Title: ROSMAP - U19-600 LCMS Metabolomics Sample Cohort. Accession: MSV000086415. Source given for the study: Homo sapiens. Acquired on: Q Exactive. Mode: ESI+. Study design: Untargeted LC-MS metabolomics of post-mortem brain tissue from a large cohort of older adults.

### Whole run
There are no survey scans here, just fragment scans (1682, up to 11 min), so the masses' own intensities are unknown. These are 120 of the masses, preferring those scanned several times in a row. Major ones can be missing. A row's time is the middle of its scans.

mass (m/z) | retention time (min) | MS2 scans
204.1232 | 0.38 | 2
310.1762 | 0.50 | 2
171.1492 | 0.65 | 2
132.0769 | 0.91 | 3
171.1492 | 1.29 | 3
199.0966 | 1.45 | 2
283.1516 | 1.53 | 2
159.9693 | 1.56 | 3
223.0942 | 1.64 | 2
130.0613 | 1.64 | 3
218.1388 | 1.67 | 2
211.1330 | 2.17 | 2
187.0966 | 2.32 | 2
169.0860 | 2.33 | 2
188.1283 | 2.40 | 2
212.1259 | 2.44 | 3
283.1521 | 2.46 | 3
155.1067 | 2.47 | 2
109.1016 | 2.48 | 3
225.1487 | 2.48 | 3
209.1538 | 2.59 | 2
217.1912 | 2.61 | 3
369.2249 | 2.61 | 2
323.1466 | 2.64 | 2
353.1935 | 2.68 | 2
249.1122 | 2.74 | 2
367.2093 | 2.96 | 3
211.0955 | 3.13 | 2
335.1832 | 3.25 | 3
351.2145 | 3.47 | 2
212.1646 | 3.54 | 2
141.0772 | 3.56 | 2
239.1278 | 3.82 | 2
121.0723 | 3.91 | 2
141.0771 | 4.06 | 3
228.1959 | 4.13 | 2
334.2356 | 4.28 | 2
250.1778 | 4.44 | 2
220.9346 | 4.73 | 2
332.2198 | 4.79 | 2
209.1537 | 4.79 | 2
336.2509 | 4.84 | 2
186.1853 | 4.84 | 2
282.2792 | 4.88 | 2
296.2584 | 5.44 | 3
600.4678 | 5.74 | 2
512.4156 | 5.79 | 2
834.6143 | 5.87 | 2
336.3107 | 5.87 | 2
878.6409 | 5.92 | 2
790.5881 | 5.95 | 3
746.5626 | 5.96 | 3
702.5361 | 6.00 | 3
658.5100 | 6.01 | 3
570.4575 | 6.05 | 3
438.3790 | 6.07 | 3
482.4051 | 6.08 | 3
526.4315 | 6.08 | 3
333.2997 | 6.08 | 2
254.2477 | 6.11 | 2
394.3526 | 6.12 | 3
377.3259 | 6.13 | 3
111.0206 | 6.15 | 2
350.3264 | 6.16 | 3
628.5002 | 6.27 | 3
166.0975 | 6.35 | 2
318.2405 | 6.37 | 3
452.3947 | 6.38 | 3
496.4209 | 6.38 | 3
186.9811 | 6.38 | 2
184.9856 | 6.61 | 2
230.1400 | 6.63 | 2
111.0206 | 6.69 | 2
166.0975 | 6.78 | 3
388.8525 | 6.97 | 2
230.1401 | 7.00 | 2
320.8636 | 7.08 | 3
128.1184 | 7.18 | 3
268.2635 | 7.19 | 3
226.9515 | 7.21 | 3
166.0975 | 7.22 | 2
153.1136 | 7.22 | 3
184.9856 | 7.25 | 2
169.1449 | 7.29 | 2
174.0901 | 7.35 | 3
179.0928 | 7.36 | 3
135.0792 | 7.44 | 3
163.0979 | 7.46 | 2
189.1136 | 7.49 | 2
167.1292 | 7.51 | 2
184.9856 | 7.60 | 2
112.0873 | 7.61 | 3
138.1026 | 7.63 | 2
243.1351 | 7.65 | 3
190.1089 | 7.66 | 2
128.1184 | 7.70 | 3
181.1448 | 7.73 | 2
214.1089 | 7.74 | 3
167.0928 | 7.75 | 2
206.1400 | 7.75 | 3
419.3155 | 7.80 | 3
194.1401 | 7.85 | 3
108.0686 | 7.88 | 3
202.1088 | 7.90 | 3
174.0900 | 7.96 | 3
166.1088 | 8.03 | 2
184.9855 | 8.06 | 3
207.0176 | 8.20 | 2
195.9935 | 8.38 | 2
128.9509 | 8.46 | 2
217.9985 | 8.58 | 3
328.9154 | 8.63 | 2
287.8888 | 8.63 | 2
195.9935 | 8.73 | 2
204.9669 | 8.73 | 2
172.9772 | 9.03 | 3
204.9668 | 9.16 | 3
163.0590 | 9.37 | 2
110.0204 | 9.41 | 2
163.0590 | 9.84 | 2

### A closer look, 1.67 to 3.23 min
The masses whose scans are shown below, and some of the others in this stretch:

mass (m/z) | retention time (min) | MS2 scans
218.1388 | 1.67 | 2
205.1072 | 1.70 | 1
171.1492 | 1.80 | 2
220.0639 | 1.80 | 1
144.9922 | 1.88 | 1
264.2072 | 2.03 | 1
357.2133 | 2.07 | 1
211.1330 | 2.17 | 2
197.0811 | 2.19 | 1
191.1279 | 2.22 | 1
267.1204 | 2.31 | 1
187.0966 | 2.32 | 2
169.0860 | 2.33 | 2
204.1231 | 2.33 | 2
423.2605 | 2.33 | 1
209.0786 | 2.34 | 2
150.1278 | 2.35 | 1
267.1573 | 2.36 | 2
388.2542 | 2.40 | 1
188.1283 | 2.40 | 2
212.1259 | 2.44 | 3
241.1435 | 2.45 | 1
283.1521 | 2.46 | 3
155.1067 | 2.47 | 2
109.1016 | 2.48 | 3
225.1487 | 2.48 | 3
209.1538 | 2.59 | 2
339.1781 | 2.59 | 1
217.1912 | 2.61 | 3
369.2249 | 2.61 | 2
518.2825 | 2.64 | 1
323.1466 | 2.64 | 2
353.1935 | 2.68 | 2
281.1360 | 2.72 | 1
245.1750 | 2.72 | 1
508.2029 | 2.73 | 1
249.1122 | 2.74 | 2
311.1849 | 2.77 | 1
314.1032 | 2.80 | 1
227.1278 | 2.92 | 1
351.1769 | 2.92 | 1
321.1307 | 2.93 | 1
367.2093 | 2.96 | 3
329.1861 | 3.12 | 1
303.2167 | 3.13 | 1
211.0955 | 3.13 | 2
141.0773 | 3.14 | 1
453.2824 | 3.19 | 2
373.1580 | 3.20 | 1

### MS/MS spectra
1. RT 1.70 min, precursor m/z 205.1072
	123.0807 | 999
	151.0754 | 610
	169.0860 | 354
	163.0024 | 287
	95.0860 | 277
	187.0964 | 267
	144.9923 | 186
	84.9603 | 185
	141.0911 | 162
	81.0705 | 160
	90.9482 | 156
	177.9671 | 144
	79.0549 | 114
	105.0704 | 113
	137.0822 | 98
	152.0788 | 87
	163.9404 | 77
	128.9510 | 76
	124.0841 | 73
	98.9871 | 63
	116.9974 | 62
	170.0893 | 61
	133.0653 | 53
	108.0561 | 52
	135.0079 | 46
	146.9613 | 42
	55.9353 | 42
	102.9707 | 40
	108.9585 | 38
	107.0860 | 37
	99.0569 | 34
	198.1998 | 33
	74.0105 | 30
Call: C9H17O5+; most likely C9H16O5 as [M+H]+. No structure assigned.
Peaks: 187.0964 C9H15O4+ loss of H2O; 169.0860 C9H13O3+ loss of 2 H2O; 151.0754 C9H11O2+ loss of 3 H2O; 141.0911 C8H13O2+ loss of CH2O2 + H2O; 137.0822 C5H13O4+ loss of C4H4O; 133.0653 C9H9O+; 123.0807 C8H11O+; 105.0704 C8H9+; 95.0860 C7H11+; 81.0705 C6H9+; 79.0549 C6H7+
Possible structures for C9H16O5 [M+H]+ (probability): 0.11 4-hydroxynonanedioic acid, O=C(O)CCCCC(O)CCC(=O)O; 0.89 other

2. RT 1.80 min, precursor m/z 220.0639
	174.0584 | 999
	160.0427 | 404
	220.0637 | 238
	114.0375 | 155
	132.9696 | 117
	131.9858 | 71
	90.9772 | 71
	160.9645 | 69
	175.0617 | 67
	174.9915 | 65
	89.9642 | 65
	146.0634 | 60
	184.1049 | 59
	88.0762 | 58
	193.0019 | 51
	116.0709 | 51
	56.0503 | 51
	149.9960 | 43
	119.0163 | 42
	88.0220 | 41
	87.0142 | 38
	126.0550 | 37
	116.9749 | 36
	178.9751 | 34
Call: C8H14NO4S+; most likely C8H13NO4S as [M+H]+. No structure assigned. Likely class: Carboxylic acids and derivatives.
Peaks: 220.0637 C8H14NO4S+ (precursor); 174.0584 C7H12NO2S+ loss of CH2O2; 160.0427 C6H10NO2S+ loss of C2H4O2; 146.0634 C6H12NOS+ loss of C2H2O3; 119.0163 C4H7O2S+; 116.0709 C5H10NO2+; 114.0375 C5H8NS+; 89.9642 CNO2S+; 88.0762 C4H10NO+; 88.0220 C3H6NS+; 56.0503 C3H6N+
Possible structures for C8H13NO4S [M+H]+ (probability): 0.16 COC(=O)C(C)N1CSCC1C(=O)O (in silico); 0.84 other

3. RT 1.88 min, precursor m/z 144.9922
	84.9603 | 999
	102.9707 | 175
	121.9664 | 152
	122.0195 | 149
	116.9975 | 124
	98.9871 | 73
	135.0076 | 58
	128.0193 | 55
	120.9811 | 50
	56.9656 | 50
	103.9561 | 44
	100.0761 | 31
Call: Likely inorganic or metal-containing ion.

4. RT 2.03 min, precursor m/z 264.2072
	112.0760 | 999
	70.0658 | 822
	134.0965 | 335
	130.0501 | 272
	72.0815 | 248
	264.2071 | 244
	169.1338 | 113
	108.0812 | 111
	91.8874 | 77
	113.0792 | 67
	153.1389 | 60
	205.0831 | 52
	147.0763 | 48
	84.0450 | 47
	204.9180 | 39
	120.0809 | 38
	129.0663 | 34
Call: C15H26N3O+; most likely C15H25N3O as [M+H]+. No structure assigned.
Peaks: 264.2071 C15H26N3O+ (precursor); 169.1338 C9H17N2O+ loss of C6H9N; 153.1389 C9H17N2+; 134.0965 C9H12N+; 112.0760 C6H10NO+; 108.0812 C7H10N+; 84.0450 C4H6NO+; 72.0815 C4H10N+; 70.0658 C4H8N+

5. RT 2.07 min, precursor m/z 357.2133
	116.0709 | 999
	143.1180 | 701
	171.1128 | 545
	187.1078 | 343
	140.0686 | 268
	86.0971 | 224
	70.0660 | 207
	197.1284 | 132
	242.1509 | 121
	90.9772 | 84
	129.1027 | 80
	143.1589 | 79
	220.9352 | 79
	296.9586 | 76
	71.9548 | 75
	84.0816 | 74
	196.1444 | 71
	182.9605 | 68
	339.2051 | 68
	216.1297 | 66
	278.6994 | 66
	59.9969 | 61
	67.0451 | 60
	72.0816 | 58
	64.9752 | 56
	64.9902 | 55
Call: C16H29N4O5+; most likely C16H28N4O5 as [M+H]+. No structure assigned. Likely class: Polypeptides.
Peaks: 242.1509 C11H20N3O3+; 197.1284 C10H17N2O2+; 196.1444 C10H18N3O+; 187.1078 C8H15N2O3+; 171.1128 C8H15N2O2+; 143.1180 C7H15N2O+; 129.1027 C6H13N2O+; 116.0709 C5H10NO2+; 86.0971 C5H12N+; 84.0816 C5H10N+; 72.0816 C4H10N+; 70.0660 C4H8N+

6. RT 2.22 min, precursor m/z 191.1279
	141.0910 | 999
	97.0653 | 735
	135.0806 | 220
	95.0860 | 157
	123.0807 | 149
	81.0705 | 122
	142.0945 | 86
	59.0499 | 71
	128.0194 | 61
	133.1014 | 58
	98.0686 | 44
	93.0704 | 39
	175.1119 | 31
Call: C9H19O4+; most likely C9H18O4 as [M+H]+. No structure assigned.
Peaks: 141.0910 C8H13O2+; 123.0807 C8H11O+; 97.0653 C6H9O+; 95.0860 C7H11+; 81.0705 C6H9+; 59.0499 C3H7O+
Possible structures for C9H18O4 [M+H]+ (probability): 0.04 2-(methoxymethyl)-4,6-dimethyloxane-3,5-diol, COCC1OC(C)C(O)C(C)C1O; 0.04 methyl (6S)-6,8-dihydroxyoctanoate, COC(=O)CCCCC(O)CCO; 0.04 2-(methoxymethyl)-5,6-dimethyloxane-3,4-diol, COCC1OC(C)C(C)C(O)C1O; 0.88 other

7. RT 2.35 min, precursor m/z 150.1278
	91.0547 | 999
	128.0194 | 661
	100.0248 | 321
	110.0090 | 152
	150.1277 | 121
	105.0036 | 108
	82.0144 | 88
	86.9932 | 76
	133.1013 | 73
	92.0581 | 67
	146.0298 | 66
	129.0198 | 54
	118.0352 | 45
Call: The ion is C10H16N+. Some main peaks are unassigned, so the spectrum may be mixed.

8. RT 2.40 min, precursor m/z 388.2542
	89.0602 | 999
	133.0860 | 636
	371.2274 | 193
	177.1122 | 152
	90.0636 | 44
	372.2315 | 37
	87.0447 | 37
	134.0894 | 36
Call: Octaethylene glycol, OCCOCCOCCOCCOCCOCCOCCOCCO; C16H34O9, [M+NH4]+. No standard was run. Likely class: Organooxygen compounds.
Peaks: 177.1122 C8H17O4+ (piece *CCOCCOCCOCCO); 133.0860 C6H13O3+ (piece *CCOCCOCCO); 89.0602 C4H9O2+ (piece *CCOCCO)
Possible structures for C16H34O9 [M+NH4]+ (probability): 0.90 Octaethylene glycol, OCCOCCOCCOCCOCCOCCOCCOCCO; 0.10 other

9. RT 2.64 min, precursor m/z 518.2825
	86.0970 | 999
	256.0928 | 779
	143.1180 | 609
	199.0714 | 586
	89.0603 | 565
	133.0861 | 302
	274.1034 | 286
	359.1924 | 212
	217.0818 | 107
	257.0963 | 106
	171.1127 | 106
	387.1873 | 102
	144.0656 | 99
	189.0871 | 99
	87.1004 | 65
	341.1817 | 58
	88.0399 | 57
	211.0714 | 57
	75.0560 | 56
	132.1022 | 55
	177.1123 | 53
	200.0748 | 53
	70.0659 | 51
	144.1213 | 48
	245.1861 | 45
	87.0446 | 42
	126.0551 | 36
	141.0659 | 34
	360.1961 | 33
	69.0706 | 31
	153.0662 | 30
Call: By mass alone: 144.0656 C6H10NO3+, 143.1180 C7H15N2O+, 133.0861 C6H13O3+, 132.1022 C6H14NO2+, 89.0603 C4H9O2+, 88.0399 C3H6NO2+, 86.0970 C5H12N+, 75.0560 C2H7N2O+. Commonly read as 133.0861 (polyethylene glycol unit), 89.0603 (polyethylene glycol unit), 86.0970 (leucine or isoleucine immonium), though other structures fit. Formula: undetermined. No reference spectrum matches.

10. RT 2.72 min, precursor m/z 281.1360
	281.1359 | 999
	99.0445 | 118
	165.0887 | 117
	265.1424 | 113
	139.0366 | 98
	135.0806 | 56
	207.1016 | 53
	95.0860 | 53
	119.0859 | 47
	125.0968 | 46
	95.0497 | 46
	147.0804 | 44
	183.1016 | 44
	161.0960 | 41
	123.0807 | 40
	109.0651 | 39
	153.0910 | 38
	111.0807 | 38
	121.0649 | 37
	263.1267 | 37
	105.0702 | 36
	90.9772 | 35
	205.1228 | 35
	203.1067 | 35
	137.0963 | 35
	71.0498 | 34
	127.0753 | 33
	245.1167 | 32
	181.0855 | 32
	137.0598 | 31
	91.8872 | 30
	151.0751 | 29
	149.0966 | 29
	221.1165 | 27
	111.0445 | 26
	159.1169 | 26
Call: The ion is C13H22NaO5+. This ion alone may not settle the call.
Peaks: 281.1359 C13H22NaO5+ (precursor); 263.1267 C13H20NaO4+ loss of H2O; 221.1165 C11H18NaO3+ loss of C2H4O2; 207.1016 C12H15O3+; 205.1228 C13H17O2+; 203.1067 C13H15O2+; 183.1016 C10H15O3+ loss of C3H7NaO2; 165.0887 C8H14NaO2+; 161.0960 C11H13O+; 159.1169 C12H15+; 153.0910 C9H13O2+; 151.0751 C9H11O2+; 149.0966 C10H13O+; 147.0804 C10H11O+; 139.0366 C5H8NaO3+; 137.0963 C9H13O+; 137.0598 C8H9O2+; 135.0806 C9H11O+; 127.0753 C7H11O2+; 125.0968 C8H13O+; 123.0807 C8H11O+; 121.0649 C8H9O+; 119.0859 C9H11+; 111.0807 C7H11O+; 111.0445 C6H7O2+; 109.0651 C7H9O+; 105.0702 C8H9+; 99.0445 C5H7O2+; 95.0860 C7H11+; 95.0497 C6H7O+; 71.0498 C4H7O+

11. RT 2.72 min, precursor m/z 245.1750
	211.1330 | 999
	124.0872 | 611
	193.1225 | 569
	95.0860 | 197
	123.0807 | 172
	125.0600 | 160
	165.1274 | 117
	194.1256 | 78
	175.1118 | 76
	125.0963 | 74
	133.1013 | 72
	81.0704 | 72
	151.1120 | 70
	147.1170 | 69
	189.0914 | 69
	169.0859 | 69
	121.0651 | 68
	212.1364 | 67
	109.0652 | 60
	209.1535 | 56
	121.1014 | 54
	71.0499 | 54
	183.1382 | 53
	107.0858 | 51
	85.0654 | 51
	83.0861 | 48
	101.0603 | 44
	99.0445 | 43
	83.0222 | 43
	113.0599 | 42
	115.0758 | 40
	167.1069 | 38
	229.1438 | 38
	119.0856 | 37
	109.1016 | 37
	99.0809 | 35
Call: C13H25O4+; most likely C13H24O4 as [M+H]+. No structure assigned.
Peaks: 211.1330 C12H19O3+; 209.1535 C13H21O2+ loss of 2 H2O; 193.1225 C12H17O2+; 183.1382 C11H19O2+ loss of C2H6O2; 175.1118 C12H15O+; 165.1274 C11H17O+; 151.1120 C10H15O+; 147.1170 C11H15+; 133.1013 C10H13+; 125.0963 C8H13O+; 125.0600 C7H9O2+; 123.0807 C8H11O+; 121.1014 C9H13+; 121.0651 C8H9O+; 115.0758 C6H11O2+; 113.0599 C6H9O2+; 109.0652 C7H9O+; 107.0858 C8H11+; 101.0603 C5H9O2+; 99.0445 C5H7O2+; 95.0860 C7H11+; 85.0654 C5H9O+; 83.0861 C6H11+; 81.0704 C6H9+; 71.0499 C4H7O+

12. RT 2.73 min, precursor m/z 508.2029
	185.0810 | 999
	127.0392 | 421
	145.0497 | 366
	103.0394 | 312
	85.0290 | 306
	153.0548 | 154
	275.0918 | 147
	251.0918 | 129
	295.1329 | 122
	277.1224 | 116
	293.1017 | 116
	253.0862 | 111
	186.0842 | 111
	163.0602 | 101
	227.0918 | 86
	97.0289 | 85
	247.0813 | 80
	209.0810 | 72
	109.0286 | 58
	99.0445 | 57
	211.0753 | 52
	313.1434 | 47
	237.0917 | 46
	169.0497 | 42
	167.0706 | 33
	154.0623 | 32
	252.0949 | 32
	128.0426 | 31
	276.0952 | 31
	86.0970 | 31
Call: C21H34NO13+; most likely C21H30O13 as [M+NH4]+. No structure assigned. Likely class: Saccharolipids.
Peaks: 295.1329 C19H19O3+; 277.1224 C19H17O2+; 275.0918 C15H15O5+; 253.0862 C16H13O3+; 251.0918 C13H15O5+; 247.0813 C10H15O7+; 237.0917 C16H13O2+; 227.0918 C11H15O5+; 211.0753 C14H11O2+; 209.0810 C11H13O4+; 185.0810 C9H13O4+; 169.0497 C8H9O4+; 163.0602 C6H11O5+; 153.0548 C8H9O3+; 145.0497 C6H9O4+; 127.0392 C6H7O3+; 109.0286 C6H5O2+; 103.0394 C4H7O3+; 99.0445 C5H7O2+; 97.0289 C5H5O2+; 85.0290 C4H5O2+
Possible structures for C21H30O13 [M+NH4]+ (probability): 0.22 COc1cc(OC2OC(COC(=O)CC(C)(O)CC(=O)O)C(O)C(O)C2O)cc(OC)c1OC (in silico); 0.78 other

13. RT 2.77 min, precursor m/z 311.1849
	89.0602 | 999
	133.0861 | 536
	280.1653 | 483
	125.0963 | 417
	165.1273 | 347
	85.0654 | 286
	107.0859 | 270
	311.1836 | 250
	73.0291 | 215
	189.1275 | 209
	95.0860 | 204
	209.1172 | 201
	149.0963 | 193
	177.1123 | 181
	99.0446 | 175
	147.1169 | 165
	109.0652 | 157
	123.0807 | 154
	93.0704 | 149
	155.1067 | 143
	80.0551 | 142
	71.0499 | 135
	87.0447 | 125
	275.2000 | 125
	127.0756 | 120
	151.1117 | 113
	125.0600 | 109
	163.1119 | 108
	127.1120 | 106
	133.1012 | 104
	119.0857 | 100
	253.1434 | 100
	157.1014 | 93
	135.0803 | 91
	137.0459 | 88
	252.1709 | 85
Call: Best ion formula, uncertain: C17H27O5+. A better scan would help confirm this.
Peaks: 311.1836 C17H27O5+ (precursor); 253.1434 C14H21O4+ loss of C3H6O; 209.1172 C12H17O3+; 189.1275 C13H17O+; 165.1273 C11H17O+; 163.1119 C11H15O+; 157.1014 C12H13+; 155.1067 C9H15O2+; 151.1117 C10H15O+; 149.0963 C10H13O+; 147.1169 C11H15+; 137.0459 C4H9O5+; 135.0803 C9H11O+; 133.1012 C10H13+; 127.1120 C8H15O+; 127.0756 C7H11O2+; 125.0963 C8H13O+; 125.0600 C7H9O2+; 123.0807 C8H11O+; 119.0857 C9H11+; 109.0652 C7H9O+; 107.0859 C8H11+; 99.0446 C5H7O2+; 95.0860 C7H11+; 93.0704 C7H9+; 87.0447 C4H7O2+; 85.0654 C5H9O+; 73.0291 C3H5O2+; 71.0499 C4H7O+

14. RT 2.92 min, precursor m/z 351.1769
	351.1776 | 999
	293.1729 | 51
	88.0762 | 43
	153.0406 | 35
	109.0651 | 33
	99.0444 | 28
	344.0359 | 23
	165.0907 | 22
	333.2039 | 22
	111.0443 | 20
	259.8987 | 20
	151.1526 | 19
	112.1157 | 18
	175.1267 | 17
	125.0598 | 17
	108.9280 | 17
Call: Best ion formula, uncertain: C17H28NaO6+. A better scan would help confirm this.
Peaks: 351.1776 C17H28NaO6+ (precursor); 293.1729 C15H26NaO4+ loss of C2H2O2; 165.0907 C10H13O2+; 153.0406 C4H9O6+; 125.0598 C7H9O2+; 111.0443 C6H7O2+; 109.0651 C7H9O+; 99.0444 C5H7O2+

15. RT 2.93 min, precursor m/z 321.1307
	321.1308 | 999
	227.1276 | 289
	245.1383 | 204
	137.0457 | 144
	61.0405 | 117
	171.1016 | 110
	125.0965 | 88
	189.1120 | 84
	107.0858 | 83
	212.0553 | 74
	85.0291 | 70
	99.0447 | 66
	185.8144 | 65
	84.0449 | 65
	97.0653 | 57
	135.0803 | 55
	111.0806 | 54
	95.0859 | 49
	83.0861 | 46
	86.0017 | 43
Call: C15H22NaO6+; most likely C15H22O6 as [M+Na]+. No structure assigned. This ion alone may not settle the call.
Peaks: 321.1308 C15H22NaO6+ (precursor); 245.1383 C12H21O5+ loss of C3HNaO; 227.1276 C12H19O4+ loss of C3H3NaO2; 189.1120 C9H17O4+; 171.1016 C9H15O3+; 137.0457 C4H9O5+; 135.0803 C9H11O+; 125.0965 C8H13O+; 111.0806 C7H11O+; 107.0858 C8H11+; 99.0447 C5H7O2+; 97.0653 C6H9O+; 95.0859 C7H11+; 85.0291 C4H5O2+; 83.0861 C6H11+

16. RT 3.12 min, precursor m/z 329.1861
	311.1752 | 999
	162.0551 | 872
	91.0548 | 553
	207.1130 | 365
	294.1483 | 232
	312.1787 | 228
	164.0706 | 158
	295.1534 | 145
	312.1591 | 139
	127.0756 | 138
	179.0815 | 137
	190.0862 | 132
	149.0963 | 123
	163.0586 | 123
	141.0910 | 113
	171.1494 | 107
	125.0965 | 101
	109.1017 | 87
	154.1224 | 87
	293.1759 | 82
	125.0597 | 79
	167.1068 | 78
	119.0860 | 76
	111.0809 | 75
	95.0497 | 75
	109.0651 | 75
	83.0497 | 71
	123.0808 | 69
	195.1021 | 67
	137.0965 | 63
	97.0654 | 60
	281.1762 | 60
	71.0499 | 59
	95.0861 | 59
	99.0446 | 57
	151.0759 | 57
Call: labetalol, CC(CCc1ccccc1)NCC(O)c1ccc(O)c(C(N)=O)c1; C19H24N2O3, [M+H]+. No standard was run. Likely class: Benzene and substituted derivatives.
Peaks: 207.1130 C11H15N2O2+; 195.1021 C11H15O3+; 190.0862 C11H12NO2+; 179.0815 C9H11N2O2+; 171.1494 C9H19N2O+; 167.1068 C10H15O2+; 164.0706 C9H10NO2+; 162.0551 C9H8NO2+; 154.1224 C9H16NO+; 151.0759 C9H11O2+; 149.0963 C10H13O+; 141.0910 C8H13O2+; 137.0965 C9H13O+; 127.0756 C7H11O2+; 125.0965 C8H13O+; 125.0597 C7H9O2+; 123.0808 C8H11O+; 119.0860 C9H11+; 111.0809 C7H11O+; 109.1017 C8H13+; 109.0651 C7H9O+; 99.0446 C5H7O2+; 97.0654 C6H9O+; 95.0861 C7H11+; 95.0497 C6H7O+; 91.0548 C7H7+ benzyl/tropylium; 83.0497 C5H7O+; 71.0499 C4H7O+
Possible structures for C19H24N2O3 [M+H]+ (probability): 0.93 labetalol, CC(CCc1ccccc1)NCC(O)c1ccc(O)c(C(N)=O)c1; 0.07 other

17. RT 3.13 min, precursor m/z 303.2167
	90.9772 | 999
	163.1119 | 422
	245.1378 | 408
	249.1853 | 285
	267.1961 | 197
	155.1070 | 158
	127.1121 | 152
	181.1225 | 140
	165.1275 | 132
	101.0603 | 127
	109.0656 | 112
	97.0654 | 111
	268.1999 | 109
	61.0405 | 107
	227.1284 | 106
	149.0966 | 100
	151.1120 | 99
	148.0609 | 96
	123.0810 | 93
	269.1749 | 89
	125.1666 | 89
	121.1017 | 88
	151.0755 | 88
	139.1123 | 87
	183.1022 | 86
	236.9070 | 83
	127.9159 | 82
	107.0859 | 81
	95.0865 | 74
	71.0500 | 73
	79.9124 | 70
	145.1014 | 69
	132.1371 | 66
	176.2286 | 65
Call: Best ion formula, uncertain: C16H31O5+.

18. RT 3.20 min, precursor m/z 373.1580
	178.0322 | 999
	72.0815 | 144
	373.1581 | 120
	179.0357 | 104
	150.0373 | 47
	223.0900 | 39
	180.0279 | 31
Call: [M+H]+, C20H24N2O3S, COc1ccc(C2Sc3ccccc3N(CCN(C)C)C(=O)C2O)cc1, Desacetyldiltiazem [level 2]. Class: Organoheterocyclic compounds > Benzothiazepines.
Peaks: 373.1581 C20H25N2O3S+ (precursor); 223.0900 C11H15N2OS+; 178.0322 C9H8NOS+; 150.0373 C8H8NS+

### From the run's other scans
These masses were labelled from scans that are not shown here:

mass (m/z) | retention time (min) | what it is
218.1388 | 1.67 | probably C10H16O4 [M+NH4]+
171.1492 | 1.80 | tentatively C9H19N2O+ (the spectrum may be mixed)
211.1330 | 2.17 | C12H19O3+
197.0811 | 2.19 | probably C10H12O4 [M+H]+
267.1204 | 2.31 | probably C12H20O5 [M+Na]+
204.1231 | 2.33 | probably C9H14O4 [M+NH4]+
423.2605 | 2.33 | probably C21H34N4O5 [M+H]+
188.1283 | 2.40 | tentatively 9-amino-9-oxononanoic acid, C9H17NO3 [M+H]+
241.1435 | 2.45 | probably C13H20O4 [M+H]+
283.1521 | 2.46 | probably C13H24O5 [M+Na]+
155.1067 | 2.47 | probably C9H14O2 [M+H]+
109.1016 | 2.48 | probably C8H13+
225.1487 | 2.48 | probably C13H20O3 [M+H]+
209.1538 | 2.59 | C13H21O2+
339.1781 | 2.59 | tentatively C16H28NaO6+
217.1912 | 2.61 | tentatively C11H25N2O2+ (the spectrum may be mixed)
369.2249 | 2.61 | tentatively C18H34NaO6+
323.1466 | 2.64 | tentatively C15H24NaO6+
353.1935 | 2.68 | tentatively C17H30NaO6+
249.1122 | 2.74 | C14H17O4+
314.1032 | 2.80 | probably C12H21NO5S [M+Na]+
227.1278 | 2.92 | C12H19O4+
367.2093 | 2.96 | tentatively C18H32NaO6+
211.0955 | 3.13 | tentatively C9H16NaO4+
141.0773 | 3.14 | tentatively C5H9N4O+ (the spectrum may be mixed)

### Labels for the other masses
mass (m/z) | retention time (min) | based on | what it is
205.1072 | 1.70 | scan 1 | probably C9H16O5 [M+H]+
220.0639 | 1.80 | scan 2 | probably C8H13NO4S [M+H]+
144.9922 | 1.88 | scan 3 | probably an inorganic or metal-containing ion
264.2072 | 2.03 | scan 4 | probably C15H25N3O [M+H]+
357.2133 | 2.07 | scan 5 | probably C16H28N4O5 [M+H]+
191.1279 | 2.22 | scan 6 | probably C9H18O4 [M+H]+
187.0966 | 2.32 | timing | probably [M+H]+ of the molecule that gives 204.1231 (C9H14O4)
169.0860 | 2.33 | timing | probably [M+H-H2O]+ of the molecule that gives 204.1231 (C9H14O4)
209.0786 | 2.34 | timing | probably [M+Na]+ of the molecule that gives 204.1231 (C9H14O4)
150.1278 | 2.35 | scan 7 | probably C10H16N+ (the spectrum may be mixed)
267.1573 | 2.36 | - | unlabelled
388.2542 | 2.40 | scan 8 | Octaethylene glycol, C16H34O9 [M+NH4]+, usually a lab contaminant
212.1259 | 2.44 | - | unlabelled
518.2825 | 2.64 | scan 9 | unlabelled
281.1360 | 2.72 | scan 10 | probably C13H22NaO5+
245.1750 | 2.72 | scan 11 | probably C13H24O4 [M+H]+
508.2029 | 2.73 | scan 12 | probably C21H30O13 [M+NH4]+
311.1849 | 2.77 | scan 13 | tentatively C17H27O5+
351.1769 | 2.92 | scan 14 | tentatively C17H28NaO6+
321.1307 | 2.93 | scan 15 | probably C15H22O6 [M+Na]+
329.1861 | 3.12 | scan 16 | labetalol, C19H24N2O3 [M+H]+
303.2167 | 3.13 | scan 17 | tentatively C16H31O5+
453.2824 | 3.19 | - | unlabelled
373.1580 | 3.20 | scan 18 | putatively Desacetyldiltiazem, C20H24N2O3S [M+H]+

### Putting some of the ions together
- At 2.33 min, 4 masses probably come from one molecule, C9H14O4: 204.1231 [M+NH4]+, 187.0966 [M+H]+, 209.0786 [M+Na]+ and 169.0860 [M+H-H2O]+.